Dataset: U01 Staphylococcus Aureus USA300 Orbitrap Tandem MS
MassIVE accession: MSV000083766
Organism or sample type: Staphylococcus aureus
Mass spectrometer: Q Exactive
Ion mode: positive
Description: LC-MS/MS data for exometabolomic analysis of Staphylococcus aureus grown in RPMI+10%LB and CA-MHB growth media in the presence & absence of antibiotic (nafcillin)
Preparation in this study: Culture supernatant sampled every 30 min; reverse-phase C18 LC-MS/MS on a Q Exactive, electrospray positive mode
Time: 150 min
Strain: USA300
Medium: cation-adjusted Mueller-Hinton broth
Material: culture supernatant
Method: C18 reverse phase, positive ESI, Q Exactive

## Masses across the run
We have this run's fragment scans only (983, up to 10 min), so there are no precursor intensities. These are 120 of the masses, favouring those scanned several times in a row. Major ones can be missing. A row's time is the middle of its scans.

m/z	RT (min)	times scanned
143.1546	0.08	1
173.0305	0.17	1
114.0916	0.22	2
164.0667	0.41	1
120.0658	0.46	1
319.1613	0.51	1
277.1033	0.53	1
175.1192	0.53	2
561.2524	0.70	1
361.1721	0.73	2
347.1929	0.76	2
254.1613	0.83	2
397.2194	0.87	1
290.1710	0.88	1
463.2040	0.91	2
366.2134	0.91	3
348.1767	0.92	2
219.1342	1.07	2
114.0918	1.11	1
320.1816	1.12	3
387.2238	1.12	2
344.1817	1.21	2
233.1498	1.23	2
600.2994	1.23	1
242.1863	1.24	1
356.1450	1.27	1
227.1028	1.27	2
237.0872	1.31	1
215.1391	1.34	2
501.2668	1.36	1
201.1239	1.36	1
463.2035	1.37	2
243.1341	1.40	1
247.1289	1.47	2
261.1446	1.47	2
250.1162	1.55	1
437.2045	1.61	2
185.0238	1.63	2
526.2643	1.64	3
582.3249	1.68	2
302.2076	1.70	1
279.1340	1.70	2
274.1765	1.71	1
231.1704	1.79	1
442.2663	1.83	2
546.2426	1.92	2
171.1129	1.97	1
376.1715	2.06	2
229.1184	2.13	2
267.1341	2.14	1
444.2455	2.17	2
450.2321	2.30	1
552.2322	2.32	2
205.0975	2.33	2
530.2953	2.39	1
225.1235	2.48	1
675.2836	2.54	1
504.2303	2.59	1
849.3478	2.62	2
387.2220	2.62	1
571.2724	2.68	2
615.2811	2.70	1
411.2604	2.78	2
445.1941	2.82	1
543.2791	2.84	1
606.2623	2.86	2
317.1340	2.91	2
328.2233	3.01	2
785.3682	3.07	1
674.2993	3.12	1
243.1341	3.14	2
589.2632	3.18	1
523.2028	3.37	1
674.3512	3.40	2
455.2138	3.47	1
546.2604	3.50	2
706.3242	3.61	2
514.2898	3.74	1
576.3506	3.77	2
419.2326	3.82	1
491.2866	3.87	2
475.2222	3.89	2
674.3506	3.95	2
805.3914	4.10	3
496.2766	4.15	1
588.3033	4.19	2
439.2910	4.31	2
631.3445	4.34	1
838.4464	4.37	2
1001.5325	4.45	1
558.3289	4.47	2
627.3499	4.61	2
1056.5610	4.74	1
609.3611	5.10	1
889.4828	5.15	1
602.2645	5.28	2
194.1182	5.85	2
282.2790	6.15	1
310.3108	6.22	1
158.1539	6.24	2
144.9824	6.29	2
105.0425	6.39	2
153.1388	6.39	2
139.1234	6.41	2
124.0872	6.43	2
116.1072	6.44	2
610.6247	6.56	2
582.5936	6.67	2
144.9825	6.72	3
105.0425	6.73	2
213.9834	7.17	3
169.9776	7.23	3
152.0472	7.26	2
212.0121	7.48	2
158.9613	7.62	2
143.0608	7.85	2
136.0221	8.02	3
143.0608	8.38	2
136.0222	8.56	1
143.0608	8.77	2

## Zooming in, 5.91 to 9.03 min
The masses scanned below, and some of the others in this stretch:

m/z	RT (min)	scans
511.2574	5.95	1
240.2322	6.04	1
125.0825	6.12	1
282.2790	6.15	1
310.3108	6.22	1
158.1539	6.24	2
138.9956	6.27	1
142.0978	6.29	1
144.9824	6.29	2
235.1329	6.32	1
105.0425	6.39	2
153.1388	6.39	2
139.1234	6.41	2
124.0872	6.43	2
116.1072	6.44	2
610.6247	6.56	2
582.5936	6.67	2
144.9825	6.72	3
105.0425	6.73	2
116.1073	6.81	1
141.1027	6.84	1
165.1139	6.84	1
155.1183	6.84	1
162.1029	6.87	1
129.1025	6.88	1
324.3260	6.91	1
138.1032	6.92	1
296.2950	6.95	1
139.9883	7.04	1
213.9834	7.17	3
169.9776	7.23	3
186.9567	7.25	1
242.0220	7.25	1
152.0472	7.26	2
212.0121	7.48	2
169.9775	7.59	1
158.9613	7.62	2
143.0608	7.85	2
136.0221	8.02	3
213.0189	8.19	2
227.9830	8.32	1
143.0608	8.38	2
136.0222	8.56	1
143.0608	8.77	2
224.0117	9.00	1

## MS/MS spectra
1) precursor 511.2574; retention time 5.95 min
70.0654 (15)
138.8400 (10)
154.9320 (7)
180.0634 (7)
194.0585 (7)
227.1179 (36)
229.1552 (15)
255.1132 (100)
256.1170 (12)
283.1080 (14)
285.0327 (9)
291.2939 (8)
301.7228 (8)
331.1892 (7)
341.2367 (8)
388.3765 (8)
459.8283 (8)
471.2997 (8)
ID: C27H35N4O6+; most likely C27H34N4O6 as [M+H]+. No structure assigned. A better scan would help confirm this. (p = 0.80).
Fragment ions: 70.0654: C4H8N+ | 227.1179: C14H15N2O+ | 229.1552: C11H21N2O3+ | 255.1132: C15H15N2O2+ | 283.1080: C16H15N2O3+

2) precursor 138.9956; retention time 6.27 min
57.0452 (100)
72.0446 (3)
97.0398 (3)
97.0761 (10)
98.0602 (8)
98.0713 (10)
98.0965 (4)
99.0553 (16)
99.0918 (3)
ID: Unassigned.

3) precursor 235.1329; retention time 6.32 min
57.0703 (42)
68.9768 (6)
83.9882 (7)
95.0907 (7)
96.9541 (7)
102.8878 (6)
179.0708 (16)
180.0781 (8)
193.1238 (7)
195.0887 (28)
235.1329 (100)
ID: Tentative composition C14H19O3+.

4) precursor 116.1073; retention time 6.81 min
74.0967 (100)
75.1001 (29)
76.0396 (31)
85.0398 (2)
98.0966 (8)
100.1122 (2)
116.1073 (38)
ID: Composition C6H14NO+; not identified further. (p = 1.00).
Fragment ions: 74.0967: C4H12N+ | 98.0966: C6H12N+ | 116.1073: precursor

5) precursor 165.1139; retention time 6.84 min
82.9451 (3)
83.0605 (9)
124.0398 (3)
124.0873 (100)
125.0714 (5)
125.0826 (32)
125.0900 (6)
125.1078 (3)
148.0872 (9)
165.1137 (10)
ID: Composition C8H13N4+; not identified further. (p = 1.00).
Fragment ions: 83.0605: C4H7N2+ | 124.0873: C6H10N3+ | 125.0826: C5H9N4+ | 148.0872: C8H10N3+ | 165.1137: precursor

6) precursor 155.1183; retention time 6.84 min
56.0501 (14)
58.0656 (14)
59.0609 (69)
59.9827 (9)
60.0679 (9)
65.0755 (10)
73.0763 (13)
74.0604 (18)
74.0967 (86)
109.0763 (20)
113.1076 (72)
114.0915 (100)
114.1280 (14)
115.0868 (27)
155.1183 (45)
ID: Composition C8H15N2O+; not identified further. (p = 0.93).
Fragment ions: 56.0501: C3H6N+ | 58.0656: C3H8N+ | 59.0609: C2H7N2+ | 73.0763: C3H9N2+ | 74.0604: C3H8NO+ | 74.0967: C4H12N+ | 109.0763: C6H9N2+ | 113.1076: C6H13N2+ | 114.0915: C6H12NO+ | 115.0868: C5H11N2O+ | 155.1183: precursor

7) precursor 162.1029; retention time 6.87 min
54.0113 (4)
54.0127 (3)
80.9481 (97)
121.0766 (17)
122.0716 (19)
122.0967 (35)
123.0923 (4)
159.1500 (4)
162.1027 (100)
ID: Composition C9H12N3+; not identified further. A better scan would help confirm this.

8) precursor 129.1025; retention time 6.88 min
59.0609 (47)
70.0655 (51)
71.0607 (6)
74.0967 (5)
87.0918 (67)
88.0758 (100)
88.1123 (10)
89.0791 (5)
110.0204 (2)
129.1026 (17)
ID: Composition C6H13N2O+; not identified further. (p = 1.00).
Fragment ions: 59.0609: C2H7N2+ | 70.0655: C4H8N+ | 71.0607: C3H7N2+ | 74.0967: C4H12N+ | 87.0918: C4H11N2+ | 88.0758: C4H10NO+ | 129.1026: precursor

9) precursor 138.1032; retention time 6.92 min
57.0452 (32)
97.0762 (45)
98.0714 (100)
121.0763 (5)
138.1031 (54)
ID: Composition C7H12N3+; not identified further. (p = 0.99).
Fragment ions: 57.0452: C2H5N2+ | 97.0762: C5H9N2+ | 98.0714: C4H8N3+ | 121.0763: C7H9N2+ | 138.1031: precursor

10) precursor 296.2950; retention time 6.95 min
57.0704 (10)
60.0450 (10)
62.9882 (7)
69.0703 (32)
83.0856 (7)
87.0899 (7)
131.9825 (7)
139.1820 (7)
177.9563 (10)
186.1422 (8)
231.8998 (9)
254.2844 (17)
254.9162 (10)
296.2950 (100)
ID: Composition C19H38NO+; not identified further. (p = 0.93).
Fragment ions: 57.0704: C4H9+ | 60.0450: C2H6NO+ | 69.0703: C5H9+ | 83.0856: C6H11+ | 254.2844: C17H36N+ | 296.2950: precursor

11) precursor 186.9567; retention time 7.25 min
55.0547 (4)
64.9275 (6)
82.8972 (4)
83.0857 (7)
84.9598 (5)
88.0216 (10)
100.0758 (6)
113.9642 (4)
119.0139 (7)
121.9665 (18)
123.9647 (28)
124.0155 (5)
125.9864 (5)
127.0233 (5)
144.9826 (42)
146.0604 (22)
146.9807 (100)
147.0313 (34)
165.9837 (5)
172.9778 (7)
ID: Reads as inorganic or metal-containing ion. (p = 0.65)

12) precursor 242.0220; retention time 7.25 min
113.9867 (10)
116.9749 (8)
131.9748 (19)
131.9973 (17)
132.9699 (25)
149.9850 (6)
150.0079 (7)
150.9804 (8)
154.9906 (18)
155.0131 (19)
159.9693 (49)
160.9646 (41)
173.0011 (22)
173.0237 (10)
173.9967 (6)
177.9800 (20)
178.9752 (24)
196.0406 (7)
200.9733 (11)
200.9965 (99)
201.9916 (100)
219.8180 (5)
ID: Reads as iron adduct ion (FeC7H12N3O3+). (p = 0.84)

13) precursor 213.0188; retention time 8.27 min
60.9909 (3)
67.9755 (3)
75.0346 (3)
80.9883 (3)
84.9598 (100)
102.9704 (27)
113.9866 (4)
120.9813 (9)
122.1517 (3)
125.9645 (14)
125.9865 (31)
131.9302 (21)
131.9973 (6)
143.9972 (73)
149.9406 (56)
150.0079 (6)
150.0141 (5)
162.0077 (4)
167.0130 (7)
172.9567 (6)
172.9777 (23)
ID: Reads as inorganic or metal-containing ion. (p = 0.80)

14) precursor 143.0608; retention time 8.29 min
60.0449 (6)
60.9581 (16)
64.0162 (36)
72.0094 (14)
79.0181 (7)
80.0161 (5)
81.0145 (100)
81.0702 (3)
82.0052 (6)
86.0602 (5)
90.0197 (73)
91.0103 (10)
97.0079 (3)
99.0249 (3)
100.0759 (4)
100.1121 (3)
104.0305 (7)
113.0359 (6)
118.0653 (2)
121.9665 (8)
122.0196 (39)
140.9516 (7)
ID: Not annotated.

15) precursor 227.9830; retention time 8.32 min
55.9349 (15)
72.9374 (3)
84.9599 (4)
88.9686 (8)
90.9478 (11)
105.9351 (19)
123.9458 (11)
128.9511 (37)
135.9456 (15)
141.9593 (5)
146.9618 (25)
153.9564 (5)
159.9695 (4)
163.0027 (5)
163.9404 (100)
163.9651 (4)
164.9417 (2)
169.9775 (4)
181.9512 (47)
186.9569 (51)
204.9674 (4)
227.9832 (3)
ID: Reads as inorganic or metal-containing ion. (p = 0.80)

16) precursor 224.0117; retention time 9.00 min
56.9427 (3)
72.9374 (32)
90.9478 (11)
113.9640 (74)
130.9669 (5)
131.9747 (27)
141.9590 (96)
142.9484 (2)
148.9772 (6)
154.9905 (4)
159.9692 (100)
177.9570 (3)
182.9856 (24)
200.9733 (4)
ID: Reads as inorganic or metal-containing ion. (p = 0.80)

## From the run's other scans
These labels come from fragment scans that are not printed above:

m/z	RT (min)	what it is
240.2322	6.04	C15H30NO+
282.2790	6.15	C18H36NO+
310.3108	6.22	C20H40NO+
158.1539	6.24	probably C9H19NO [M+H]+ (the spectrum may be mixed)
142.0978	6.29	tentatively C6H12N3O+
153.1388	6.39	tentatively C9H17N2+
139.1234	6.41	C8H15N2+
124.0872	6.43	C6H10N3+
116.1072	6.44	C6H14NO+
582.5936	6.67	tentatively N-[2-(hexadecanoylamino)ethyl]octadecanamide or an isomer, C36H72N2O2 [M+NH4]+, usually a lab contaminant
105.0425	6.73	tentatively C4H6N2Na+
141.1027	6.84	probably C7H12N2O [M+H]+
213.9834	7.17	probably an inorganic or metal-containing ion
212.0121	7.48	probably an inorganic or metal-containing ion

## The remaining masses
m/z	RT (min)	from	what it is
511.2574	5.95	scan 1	probably C27H34N4O6 [M+H]+
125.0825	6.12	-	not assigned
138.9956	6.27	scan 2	not assigned
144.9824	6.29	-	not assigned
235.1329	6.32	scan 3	tentatively C14H19O3+
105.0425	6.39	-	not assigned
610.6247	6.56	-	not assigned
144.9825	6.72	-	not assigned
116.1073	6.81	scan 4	C6H14NO+
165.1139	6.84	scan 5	C8H13N4+
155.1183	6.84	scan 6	C8H15N2O+
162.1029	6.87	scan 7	probably C9H12N3+
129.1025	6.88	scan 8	C6H13N2O+
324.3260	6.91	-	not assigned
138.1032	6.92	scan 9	C7H12N3+
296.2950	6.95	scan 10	C19H38NO+
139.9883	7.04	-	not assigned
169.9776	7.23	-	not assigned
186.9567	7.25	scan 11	probably an inorganic or metal-containing ion
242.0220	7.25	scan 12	probably an iron adduct ion
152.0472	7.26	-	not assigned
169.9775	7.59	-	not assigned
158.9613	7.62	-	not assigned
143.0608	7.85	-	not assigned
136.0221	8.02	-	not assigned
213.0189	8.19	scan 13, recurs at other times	probably an inorganic or metal-containing ion (perhaps background, or a peak's tail)
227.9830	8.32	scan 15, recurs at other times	probably an inorganic or metal-containing ion (perhaps background, or a peak's tail)
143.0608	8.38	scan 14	not assigned
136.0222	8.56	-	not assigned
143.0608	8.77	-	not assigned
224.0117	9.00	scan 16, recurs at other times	probably an inorganic or metal-containing ion (perhaps background, or a peak's tail)